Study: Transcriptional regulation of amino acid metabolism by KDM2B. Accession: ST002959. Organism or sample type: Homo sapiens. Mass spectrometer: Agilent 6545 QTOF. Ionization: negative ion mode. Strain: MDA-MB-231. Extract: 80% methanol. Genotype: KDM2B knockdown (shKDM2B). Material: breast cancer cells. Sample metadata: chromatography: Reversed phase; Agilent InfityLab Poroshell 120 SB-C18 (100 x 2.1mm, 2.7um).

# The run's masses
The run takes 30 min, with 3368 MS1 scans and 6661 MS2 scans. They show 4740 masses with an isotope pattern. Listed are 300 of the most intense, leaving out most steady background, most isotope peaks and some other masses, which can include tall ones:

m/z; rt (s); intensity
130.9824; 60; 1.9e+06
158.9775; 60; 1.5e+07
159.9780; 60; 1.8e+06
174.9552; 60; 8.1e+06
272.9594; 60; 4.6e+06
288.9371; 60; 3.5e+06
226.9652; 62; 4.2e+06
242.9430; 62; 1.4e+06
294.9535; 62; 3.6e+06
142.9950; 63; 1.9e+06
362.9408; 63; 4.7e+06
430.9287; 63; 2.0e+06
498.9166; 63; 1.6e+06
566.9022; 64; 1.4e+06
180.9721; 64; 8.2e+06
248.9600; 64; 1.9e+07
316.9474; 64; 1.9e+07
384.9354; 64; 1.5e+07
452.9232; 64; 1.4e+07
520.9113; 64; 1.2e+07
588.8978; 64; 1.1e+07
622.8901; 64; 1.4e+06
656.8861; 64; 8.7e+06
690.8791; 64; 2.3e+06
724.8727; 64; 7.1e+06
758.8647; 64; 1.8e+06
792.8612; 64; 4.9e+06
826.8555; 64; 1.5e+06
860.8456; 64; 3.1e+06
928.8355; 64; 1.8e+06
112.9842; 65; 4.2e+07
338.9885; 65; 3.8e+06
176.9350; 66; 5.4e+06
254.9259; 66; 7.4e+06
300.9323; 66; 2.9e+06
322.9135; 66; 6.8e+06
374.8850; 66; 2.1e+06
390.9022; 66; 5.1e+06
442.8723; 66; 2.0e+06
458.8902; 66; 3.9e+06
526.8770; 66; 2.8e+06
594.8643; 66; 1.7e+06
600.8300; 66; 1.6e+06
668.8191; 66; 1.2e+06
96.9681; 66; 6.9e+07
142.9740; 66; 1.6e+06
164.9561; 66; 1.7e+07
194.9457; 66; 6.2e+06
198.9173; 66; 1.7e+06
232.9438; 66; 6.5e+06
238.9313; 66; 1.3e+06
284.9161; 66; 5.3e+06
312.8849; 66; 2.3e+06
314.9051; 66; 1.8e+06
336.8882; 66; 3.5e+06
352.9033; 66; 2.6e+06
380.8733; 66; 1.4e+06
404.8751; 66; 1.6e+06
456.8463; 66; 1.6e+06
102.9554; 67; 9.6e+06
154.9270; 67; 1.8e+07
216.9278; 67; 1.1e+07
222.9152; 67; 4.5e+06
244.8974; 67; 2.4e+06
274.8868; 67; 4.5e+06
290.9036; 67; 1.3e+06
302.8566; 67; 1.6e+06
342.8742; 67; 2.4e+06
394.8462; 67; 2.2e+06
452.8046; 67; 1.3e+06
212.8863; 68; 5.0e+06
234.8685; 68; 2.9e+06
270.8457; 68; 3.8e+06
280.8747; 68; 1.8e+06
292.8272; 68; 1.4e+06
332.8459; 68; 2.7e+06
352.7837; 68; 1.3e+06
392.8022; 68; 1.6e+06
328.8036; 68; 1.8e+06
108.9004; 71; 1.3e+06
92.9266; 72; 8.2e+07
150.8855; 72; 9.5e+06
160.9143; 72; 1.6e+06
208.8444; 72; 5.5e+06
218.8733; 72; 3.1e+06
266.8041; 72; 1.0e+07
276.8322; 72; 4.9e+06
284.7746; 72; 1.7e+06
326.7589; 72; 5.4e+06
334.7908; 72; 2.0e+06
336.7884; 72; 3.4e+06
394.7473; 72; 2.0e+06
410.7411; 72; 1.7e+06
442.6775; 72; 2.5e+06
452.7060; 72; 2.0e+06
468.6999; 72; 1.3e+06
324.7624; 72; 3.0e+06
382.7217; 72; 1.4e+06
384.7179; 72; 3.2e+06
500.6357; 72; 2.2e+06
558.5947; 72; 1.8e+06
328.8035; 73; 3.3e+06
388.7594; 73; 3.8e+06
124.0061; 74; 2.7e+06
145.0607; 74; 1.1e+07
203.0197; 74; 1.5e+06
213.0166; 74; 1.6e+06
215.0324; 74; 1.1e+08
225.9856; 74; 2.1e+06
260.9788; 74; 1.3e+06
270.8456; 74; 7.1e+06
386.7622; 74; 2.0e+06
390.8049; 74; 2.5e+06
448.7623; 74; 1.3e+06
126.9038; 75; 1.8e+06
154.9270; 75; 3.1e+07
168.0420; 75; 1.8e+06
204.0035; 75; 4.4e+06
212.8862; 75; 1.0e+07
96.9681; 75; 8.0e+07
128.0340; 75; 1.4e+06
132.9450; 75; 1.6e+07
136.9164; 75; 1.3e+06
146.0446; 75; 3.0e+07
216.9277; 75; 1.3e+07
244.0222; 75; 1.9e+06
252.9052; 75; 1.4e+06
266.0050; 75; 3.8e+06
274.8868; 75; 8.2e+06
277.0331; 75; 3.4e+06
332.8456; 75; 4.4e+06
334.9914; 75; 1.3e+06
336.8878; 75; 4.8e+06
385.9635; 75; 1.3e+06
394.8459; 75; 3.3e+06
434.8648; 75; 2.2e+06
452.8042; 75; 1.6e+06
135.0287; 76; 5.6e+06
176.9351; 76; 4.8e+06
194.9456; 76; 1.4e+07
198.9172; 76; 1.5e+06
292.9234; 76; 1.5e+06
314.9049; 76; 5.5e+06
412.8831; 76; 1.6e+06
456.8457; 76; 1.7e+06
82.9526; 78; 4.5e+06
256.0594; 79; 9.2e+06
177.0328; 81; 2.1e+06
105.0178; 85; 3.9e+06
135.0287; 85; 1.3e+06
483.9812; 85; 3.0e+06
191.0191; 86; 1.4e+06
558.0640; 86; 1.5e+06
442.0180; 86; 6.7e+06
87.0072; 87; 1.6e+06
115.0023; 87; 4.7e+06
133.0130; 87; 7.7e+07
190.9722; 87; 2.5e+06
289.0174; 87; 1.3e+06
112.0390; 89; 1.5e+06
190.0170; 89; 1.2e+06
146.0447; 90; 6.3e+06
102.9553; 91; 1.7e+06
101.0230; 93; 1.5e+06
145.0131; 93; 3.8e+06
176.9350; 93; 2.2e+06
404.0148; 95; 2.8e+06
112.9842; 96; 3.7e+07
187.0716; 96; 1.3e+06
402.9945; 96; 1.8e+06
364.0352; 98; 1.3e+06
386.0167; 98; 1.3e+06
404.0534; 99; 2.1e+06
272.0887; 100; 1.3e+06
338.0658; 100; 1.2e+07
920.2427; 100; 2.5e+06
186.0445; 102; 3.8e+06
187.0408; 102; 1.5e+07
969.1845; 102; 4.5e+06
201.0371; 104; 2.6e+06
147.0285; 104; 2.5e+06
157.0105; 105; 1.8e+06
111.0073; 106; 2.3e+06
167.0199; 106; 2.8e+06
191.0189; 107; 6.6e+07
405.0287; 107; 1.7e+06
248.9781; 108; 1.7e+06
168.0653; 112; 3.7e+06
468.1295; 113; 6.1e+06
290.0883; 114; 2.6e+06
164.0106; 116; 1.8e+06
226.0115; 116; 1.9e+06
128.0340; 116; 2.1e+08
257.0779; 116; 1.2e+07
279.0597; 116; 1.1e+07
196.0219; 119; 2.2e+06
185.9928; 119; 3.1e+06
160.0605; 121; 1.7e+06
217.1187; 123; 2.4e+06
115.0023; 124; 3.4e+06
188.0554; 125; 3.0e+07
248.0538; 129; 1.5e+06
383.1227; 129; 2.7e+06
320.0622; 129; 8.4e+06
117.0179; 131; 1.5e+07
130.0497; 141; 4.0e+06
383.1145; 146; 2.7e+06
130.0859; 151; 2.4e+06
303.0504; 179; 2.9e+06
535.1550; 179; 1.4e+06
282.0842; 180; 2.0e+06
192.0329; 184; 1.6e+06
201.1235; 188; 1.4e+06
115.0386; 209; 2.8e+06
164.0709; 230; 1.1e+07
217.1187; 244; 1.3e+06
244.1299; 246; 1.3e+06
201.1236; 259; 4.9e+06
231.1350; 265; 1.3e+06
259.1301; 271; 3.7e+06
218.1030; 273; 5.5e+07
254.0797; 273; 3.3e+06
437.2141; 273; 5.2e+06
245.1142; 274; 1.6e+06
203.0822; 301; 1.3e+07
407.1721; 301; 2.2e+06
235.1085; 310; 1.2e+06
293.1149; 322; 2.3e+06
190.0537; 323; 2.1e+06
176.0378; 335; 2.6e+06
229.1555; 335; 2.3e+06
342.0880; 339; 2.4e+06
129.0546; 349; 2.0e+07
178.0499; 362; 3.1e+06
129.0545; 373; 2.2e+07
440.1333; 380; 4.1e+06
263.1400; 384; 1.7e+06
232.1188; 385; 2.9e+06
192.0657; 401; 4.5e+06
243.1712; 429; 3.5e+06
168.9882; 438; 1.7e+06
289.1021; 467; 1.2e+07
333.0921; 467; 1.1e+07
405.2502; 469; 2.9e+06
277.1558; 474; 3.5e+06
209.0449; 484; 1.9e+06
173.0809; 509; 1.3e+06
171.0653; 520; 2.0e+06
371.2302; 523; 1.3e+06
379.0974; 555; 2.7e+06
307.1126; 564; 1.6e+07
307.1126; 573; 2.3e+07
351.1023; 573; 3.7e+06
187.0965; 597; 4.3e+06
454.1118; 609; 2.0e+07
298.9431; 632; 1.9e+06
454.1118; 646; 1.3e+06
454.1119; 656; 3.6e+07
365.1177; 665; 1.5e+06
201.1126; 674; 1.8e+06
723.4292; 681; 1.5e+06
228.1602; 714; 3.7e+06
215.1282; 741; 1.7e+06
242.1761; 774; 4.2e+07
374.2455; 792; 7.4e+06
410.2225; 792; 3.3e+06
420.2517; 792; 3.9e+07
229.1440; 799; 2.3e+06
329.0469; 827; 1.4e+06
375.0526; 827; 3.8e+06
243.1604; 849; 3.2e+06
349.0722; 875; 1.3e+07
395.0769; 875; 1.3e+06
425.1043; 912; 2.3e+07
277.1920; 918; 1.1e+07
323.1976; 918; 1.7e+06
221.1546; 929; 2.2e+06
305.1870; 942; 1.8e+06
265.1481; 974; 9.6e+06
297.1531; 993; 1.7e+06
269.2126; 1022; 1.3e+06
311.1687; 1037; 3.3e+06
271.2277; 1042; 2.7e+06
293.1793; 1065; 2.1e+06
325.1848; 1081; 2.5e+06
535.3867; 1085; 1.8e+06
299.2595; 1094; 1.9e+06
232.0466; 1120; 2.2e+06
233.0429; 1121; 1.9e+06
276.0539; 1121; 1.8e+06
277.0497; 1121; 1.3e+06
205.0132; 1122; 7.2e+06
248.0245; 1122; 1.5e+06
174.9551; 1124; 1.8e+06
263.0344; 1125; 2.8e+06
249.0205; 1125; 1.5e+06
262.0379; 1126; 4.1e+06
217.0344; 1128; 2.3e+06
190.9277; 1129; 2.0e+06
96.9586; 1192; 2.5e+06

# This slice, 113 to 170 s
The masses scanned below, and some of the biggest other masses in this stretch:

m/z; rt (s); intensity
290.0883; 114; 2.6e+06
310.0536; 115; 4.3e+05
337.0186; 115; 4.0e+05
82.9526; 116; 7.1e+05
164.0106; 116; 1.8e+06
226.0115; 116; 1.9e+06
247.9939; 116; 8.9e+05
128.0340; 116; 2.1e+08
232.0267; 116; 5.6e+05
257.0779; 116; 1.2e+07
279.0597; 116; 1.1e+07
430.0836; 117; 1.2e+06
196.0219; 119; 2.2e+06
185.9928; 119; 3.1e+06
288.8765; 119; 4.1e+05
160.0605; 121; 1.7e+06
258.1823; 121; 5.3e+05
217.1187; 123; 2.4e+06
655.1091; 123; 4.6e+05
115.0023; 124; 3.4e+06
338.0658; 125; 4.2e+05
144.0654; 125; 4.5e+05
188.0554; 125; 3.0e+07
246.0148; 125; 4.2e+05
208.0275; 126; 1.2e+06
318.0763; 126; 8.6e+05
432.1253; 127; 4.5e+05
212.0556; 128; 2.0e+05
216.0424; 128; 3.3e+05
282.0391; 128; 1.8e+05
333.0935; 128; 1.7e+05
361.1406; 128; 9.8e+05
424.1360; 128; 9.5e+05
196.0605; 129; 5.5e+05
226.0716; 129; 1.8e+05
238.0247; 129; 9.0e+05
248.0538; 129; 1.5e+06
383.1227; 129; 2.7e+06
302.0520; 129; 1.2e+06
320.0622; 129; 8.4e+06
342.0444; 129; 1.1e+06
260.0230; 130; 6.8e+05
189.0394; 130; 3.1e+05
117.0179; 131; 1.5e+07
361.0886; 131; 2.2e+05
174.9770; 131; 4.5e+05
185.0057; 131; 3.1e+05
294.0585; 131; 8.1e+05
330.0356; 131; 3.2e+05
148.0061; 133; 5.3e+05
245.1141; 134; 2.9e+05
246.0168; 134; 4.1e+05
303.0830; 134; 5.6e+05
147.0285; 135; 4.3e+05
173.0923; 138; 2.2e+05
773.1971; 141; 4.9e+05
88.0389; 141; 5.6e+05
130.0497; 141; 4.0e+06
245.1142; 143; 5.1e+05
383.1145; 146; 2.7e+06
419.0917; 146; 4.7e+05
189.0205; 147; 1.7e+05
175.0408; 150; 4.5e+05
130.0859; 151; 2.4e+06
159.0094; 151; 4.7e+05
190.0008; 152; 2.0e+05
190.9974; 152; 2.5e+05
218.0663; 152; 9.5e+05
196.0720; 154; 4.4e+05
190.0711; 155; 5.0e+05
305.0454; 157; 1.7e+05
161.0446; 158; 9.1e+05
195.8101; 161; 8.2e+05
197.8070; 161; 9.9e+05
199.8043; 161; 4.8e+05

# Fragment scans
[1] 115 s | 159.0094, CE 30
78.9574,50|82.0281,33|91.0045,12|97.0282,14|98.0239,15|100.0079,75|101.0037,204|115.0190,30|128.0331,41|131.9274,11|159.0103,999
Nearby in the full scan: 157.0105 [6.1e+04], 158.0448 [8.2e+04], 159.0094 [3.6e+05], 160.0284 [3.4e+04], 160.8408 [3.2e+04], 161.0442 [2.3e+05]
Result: Mass differences fit CO2 to 115.0190.

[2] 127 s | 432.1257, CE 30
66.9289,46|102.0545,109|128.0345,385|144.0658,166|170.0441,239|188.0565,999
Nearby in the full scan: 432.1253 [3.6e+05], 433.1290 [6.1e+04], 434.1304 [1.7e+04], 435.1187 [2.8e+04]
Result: No annotation.

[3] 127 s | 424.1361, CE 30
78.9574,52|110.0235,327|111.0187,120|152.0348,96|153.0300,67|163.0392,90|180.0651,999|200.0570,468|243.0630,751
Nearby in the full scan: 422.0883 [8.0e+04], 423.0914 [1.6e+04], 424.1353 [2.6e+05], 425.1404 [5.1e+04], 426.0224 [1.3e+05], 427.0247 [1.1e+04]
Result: No confident match or formula.

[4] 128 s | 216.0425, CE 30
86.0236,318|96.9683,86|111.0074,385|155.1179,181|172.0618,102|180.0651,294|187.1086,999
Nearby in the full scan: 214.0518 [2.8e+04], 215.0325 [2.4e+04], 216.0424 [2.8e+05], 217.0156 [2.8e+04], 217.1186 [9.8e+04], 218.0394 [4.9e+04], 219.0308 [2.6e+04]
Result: Mass differences fit HCl to 180.0651.

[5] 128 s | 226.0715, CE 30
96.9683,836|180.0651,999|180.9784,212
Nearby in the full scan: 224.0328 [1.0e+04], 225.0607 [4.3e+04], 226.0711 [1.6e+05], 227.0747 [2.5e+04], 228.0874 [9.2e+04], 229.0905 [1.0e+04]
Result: Best ion formula, uncertain: C10H12NO5-. This scan alone may not settle the call.

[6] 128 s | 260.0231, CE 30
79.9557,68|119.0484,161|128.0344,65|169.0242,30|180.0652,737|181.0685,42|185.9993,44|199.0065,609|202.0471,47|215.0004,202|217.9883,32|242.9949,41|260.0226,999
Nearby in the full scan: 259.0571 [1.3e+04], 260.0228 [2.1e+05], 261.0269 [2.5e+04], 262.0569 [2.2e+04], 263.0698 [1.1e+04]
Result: Best ion formula, uncertain: C9H10NO6S-. The call may need more than this one scan. (p = 0.72).
Fragment ions:
  260.0226 C9H10NO6S- precursor
  242.9949 C9H7O6S- (NH3 lost)
  215.0004 C8H7O5S- (CH3NO lost)
  180.0652 C9H10NO3- (SO3 lost)
  128.0344 C5H6NO3-
  119.0484 C8H7O-

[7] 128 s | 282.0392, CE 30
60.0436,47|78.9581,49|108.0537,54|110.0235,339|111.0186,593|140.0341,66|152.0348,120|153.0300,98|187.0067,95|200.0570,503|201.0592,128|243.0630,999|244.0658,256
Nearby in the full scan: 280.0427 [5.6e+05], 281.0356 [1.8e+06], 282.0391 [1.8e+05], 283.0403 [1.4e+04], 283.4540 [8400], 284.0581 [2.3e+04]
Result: Unknown.

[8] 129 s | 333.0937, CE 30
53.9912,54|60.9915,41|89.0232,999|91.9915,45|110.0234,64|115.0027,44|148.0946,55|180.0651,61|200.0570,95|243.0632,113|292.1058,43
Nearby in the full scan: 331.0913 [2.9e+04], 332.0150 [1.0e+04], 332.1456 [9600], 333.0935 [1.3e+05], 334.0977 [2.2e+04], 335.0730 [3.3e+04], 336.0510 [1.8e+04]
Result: Best ion formula, uncertain: C12H17N2O9-. (p = 0.60).
Fragment ions:
  180.0651 C9H10NO3-
  115.0027 C4H3O4-
  110.0234 C5H4NO2-
  89.0232 C3H5O3-

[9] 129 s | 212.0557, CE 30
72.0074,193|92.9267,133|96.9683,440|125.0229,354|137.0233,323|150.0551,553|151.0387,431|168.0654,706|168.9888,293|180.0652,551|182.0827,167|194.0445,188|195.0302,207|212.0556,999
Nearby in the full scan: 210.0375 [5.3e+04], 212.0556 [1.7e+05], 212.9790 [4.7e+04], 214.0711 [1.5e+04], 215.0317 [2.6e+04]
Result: Best ion formula, uncertain: C9H10NO5-. (p = 0.84). Likely class: Carboxylic acids and derivatives.
Fragment ions:
  212.0556 C9H10NO5- precursor
  194.0445 C9H8NO4- (H2O lost)
  168.0654 C8H10NO3- (CO2 lost)
  151.0387 C8H7O3- (CH3NO2 lost)
  150.0551 C8H8NO2- (CH2O3 lost)
  137.0233 C7H5O3- (C2H5NO2 lost)
  125.0229 C6H5O3- (C3H5NO2 lost)

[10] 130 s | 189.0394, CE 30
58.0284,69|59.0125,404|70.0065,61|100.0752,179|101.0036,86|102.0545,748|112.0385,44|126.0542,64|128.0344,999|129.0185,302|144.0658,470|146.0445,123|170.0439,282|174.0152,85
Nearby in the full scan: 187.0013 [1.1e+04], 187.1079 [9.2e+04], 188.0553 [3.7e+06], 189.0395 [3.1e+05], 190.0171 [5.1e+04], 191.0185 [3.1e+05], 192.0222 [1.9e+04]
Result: Best ion formula, uncertain: C7H9O6-. Much of the strong signal is not assigned to this ion.

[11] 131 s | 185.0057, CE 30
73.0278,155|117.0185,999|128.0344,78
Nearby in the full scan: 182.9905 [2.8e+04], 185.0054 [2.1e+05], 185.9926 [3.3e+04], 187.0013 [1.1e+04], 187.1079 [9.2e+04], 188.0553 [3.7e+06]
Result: No confident match or formula.

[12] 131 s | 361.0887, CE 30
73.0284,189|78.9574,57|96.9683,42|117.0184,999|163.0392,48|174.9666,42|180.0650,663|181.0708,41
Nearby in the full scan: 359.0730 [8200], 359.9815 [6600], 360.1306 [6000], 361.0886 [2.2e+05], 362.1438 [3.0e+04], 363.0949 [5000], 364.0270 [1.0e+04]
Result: Ranked ion formulas (unconfirmed): C13H17N2O10-, score 0.82. Top candidate: [M-H]- of C13H18N2O10. If C13H17N2O10-: peaks explained: 180.0650 C9H10NO3-, 163.0392 C9H7O3-, 117.0184 C4H5O4-, 73.0284 C3H5O2-.

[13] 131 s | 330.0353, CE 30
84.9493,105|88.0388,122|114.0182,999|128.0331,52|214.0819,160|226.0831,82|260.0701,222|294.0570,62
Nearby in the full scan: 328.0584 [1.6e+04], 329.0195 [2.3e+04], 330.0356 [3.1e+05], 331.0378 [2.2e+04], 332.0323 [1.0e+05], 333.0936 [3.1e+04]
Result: Tentatively Cys-Cys-Ala, CC(NC(=O)C(CS)NC(=O)C(N)CS)C(=O)O or a related isomer (C9H17N3O4S2, [M+Cl]-). This ion alone may not settle the call. (p = 0.58).
Fragment ions:
  294.0570 C9H16N3O4S2- (HCl lost)
  226.0831 C8H17ClNO4-
  214.0819 C8H12N3O4-
  114.0182 C4H4NO3-
  88.0388 C3H6NO2-

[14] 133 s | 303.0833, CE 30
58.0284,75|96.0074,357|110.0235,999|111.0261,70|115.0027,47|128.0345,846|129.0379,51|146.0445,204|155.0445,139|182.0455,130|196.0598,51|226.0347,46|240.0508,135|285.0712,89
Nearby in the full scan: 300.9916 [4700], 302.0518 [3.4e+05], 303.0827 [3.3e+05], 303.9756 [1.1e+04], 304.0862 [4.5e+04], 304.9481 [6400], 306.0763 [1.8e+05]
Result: [M-H]- of C11H16N2O8; probably spaglumic acid, CC(=O)NC(CC(=O)O)C(=O)NC(CCC(=O)O)C(=O)O or a near isomer. (p = 0.72). Likely class: Carboxylic acids and derivatives.
Fragment ions:
  285.0712 C11H13N2O7- (H2O lost)
  226.0347 C9H8NO6- (C2H7NO2 lost)
  196.0598 C9H10NO4-
  155.0445 C6H7N2O3-
  146.0445 C5H8NO4-
  128.0345 C5H6NO3-
  115.0027 C4H3O4-
  110.0235 C5H4NO2-
  96.0074 C4H2NO2-
  58.0284 C2H4NO-

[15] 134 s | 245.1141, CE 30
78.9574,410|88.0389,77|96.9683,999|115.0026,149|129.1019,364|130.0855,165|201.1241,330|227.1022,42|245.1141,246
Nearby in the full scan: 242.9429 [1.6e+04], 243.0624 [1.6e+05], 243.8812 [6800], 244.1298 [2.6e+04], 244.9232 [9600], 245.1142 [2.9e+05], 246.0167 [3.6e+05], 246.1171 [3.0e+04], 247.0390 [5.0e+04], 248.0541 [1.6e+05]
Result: Ion formula C10H17N2O5-; adduct and structure open. This scan alone may not settle the call. Much of the strong signal is not assigned to this ion.

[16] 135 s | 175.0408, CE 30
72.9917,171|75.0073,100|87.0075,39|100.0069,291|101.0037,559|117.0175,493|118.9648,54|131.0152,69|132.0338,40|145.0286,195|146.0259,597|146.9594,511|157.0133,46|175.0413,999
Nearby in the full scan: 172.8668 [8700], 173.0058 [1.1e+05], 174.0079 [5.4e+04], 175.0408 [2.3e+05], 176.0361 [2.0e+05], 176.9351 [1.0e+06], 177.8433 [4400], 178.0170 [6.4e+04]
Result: Mass differences fit CH2O to 145.0286, C2H5NO2 to 100.0069.

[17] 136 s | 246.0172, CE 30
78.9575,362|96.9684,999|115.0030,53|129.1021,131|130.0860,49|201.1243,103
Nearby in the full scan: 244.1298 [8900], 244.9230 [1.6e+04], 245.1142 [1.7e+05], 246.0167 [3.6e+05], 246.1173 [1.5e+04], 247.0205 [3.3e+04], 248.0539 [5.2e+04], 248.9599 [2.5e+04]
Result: Unassigned.

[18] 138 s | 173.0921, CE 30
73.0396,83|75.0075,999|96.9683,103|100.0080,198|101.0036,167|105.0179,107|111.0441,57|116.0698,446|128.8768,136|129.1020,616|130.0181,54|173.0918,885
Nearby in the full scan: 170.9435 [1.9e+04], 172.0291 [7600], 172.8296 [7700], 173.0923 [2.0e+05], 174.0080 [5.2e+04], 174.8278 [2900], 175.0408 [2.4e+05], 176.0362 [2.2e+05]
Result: Tentatively Gly-Val, CC(C)C(NC(=O)CN)C(=O)O or a related isomer (C7H14N2O3, [M-H]-). (p = 0.54). Likely class: Carboxylic acids and derivatives.
Possible structures for C7H14N2O3 [M-H]- (probability):
  0.22 Gly-Val, CC(C)C(NC(=O)CN)C(=O)O
  0.07 Glycylnorvaline, CCCC(NC(=O)CN)C(=O)O
  0.71 something else
Fragment ions:
  173.0918 C7H13N2O3- precursor
  129.1020 C6H13N2O- (CO2 lost)
  116.0698 C5H10NO2- (C2H3NO lost)
  111.0441 C6H7O2- (CH6N2O lost)
  75.0075 C2H3O3- (C5H10N2 lost)
  73.0396 C2H5N2O-

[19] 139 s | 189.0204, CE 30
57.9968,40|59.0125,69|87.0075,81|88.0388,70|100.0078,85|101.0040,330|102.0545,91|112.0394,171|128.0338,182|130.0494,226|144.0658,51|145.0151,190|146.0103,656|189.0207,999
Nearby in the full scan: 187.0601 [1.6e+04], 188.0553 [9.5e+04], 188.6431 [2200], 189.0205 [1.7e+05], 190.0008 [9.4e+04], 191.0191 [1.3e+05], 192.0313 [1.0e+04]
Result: No confident match or formula.

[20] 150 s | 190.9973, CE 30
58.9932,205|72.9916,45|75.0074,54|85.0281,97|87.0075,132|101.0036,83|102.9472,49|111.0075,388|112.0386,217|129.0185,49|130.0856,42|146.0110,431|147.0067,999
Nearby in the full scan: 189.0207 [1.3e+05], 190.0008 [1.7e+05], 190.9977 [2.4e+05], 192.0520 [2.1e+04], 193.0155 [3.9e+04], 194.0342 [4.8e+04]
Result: Mass differences fit CO2 to 147.0067.

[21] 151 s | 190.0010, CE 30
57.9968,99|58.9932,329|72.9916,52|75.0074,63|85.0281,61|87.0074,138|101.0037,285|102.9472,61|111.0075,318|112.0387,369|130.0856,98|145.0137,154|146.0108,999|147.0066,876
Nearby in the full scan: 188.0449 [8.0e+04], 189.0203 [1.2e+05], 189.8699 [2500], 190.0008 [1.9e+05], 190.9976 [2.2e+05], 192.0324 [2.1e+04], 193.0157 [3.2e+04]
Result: Mass differences fit CO2 to 146.0108.

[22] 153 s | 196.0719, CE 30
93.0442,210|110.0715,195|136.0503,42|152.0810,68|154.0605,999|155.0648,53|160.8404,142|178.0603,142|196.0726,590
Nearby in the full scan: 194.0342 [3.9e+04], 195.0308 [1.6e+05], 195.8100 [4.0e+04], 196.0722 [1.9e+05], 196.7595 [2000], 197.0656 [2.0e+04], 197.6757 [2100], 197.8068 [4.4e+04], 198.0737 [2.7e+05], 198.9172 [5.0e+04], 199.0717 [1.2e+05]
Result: Mass differences fit H2O to 178.0603, C2H2O to 154.0605, C3H2O3 to 110.0715. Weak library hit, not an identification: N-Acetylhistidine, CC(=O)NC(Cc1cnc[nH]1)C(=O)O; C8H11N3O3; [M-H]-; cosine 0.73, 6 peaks.

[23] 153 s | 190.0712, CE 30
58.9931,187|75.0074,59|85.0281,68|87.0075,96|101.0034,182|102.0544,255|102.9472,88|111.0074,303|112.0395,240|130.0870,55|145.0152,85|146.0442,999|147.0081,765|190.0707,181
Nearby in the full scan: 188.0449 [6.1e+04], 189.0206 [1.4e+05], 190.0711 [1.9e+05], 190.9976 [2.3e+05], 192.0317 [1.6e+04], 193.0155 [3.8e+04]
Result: Ion C7H12NO5-, likely [M-H]- of C7H13NO5; structure open. (p = 0.84). Likely class: Carboxylic acids and derivatives.
Fragment ions:
  190.0707 C7H12NO5- precursor
  146.0442 C5H8NO4- (C2H4O lost)
  112.0395 C5H6NO2- (C2H6O3 lost)
  111.0074 C5H3O3-
  102.0544 C4H8NO2- (C3H4O3 lost)
  87.0075 C3H3O3-
  85.0281 C4H5O2-
  75.0074 C2H3O3-

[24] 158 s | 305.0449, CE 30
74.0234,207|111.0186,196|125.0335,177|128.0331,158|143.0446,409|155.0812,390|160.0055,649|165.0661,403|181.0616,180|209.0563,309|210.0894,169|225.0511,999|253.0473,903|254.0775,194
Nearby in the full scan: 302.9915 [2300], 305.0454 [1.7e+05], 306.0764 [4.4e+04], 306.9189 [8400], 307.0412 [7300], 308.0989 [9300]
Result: Best ion formula, uncertain: C10H13N2O7S-.

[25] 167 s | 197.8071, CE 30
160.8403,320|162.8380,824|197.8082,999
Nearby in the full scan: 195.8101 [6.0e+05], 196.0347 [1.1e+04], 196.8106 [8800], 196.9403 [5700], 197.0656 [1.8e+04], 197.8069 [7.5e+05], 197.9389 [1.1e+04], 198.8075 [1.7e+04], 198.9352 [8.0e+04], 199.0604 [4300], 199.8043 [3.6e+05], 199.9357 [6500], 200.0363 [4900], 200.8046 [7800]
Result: Likely inorganic or metal-containing ion. (p = 0.80)

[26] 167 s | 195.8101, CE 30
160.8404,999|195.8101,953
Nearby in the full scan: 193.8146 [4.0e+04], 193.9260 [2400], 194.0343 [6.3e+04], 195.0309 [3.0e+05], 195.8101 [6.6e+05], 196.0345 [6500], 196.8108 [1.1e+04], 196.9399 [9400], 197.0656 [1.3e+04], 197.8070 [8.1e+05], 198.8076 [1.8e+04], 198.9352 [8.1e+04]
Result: Likely inorganic or metal-containing ion. (p = 0.80)

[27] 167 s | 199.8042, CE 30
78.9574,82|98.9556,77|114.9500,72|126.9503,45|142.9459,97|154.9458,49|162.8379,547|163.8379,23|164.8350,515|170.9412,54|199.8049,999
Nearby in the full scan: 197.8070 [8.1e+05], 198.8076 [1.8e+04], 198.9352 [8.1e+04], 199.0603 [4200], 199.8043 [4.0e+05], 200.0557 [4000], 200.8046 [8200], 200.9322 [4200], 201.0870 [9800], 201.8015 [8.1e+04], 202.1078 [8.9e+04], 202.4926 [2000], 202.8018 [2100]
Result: Likely inorganic or metal-containing ion. (p = 0.80)

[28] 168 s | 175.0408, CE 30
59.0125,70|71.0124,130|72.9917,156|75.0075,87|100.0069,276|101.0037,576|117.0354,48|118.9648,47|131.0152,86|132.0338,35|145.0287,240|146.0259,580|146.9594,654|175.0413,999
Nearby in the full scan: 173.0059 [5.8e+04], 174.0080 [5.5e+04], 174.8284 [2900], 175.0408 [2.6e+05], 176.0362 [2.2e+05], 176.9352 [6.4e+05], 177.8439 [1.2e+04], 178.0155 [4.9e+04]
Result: Mass differences fit CH2O to 145.0287, C2H5NO2 to 100.0069.

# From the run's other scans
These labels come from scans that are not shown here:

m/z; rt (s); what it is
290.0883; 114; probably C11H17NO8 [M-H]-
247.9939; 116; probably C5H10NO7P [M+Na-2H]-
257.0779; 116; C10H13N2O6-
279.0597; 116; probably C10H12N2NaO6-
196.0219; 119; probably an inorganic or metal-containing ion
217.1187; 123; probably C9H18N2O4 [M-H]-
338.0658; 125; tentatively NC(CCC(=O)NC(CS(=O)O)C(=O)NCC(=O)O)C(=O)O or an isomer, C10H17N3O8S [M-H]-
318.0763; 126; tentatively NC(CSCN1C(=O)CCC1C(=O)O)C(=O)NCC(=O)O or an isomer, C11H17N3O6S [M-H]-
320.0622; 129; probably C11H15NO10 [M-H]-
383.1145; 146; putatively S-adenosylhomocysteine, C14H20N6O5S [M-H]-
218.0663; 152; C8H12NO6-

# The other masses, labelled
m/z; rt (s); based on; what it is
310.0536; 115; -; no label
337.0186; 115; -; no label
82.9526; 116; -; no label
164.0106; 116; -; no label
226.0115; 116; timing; probably [M-H]- of the molecule that gives 247.9939 (C5H10NO7P)
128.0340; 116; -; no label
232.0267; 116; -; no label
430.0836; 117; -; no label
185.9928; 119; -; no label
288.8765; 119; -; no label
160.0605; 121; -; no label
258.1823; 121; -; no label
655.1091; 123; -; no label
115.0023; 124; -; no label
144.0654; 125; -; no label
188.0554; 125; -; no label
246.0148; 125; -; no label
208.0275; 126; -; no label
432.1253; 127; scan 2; no label
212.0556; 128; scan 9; tentatively C9H10NO5-
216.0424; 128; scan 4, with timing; probably [M+Cl]- of the molecule that gives 226.0716 (tentatively C9H11NO3)
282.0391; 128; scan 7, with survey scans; probably an isotope peak of 279.0386
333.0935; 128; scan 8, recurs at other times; tentatively C12H17N2O9- (perhaps background, or a peak's tail)
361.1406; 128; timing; probably [2M-H]- of the molecule that gives 226.0716 (tentatively C9H11NO3)
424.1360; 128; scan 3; no label
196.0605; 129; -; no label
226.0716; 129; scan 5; tentatively C10H12NO5-, which with 216.0424, 248.0538, 361.1406 and 383.1227 fits [M+HCOO]- of C9H11NO3
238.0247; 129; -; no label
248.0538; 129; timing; probably [M-H+HCOONa]- of the molecule that gives 226.0716 (tentatively C9H11NO3)
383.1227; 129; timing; probably [2M+Na-2H]- of the molecule that gives 226.0716 (tentatively C9H11NO3)
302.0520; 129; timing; probably [M-H-H2O]- of the molecule that gives 320.0622 (C11H15NO10)
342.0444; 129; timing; probably [M+Na-2H]- of the molecule that gives 320.0622 (C11H15NO10)
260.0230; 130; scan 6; tentatively C9H10NO6S-
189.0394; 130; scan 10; tentatively C7H9O6- (the spectrum may be mixed)
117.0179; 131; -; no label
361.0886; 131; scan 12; no label
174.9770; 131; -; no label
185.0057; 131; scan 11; no label
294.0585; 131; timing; probably [M-H]- of the molecule that gives 330.0356 (tentatively Cys-Cys-Ala or an isomer)
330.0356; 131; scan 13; tentatively Cys-Cys-Ala or an isomer, C9H17N3O4S2 [M+Cl]-
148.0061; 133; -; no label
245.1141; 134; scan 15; probably C10H17N2O5- (the spectrum may be mixed)
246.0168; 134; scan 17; no label
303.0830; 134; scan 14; likely spaglumic acid or an isomer, C11H16N2O8 [M-H]-
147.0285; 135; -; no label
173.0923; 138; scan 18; tentatively Gly-Val or an isomer, C7H14N2O3 [M-H]-
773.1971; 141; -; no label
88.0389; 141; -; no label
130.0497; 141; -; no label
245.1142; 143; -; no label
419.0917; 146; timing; probably [M+Cl]- of the molecule that gives 383.1145 (putatively S-adenosylhomocysteine)
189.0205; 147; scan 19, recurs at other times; no label (perhaps background, or a peak's tail)
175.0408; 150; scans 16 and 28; no label
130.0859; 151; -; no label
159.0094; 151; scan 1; no label
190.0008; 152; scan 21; no label
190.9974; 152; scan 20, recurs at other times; no label (perhaps background, or a peak's tail)
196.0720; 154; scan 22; no label
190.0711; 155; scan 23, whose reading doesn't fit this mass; no label
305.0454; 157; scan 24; tentatively C10H13N2O7S-
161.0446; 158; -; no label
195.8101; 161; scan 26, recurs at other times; probably an inorganic or metal-containing ion (perhaps background, or a peak's tail)
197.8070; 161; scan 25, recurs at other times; probably an inorganic or metal-containing ion (perhaps background, or a peak's tail)
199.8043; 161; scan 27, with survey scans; probably an isotope peak of 197.8070

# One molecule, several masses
- At 116 s, 2 masses probably come from one molecule, C5H10NO7P: 247.9939 [M+Na-2H]- and 226.0115 [M-H]-.
- At 129 s, 5 masses probably come from one molecule, C9H11NO3: 226.0716 [M+HCOO]-, 216.0424 [M+Cl]-, 248.0538 [M-H+HCOONa]-, 361.1406 [2M-H]- and 383.1227 [2M+Na-2H]-.
- At 129 s, 3 masses probably come from one molecule, C11H15NO10: 320.0622 [M-H]-, 342.0444 [M+Na-2H]- and 302.0520 [M-H-H2O]-.
- At 131 s, 2 masses probably come from one molecule, tentatively Cys-Cys-Ala or an isomer (C9H17N3O4S2): 330.0356 [M+Cl]- and 294.0585 [M-H]-.
- At 146 s, 2 masses probably come from one molecule, putatively S-adenosylhomocysteine (C14H20N6O5S): 383.1145 [M-H]- and 419.0917 [M+Cl]-.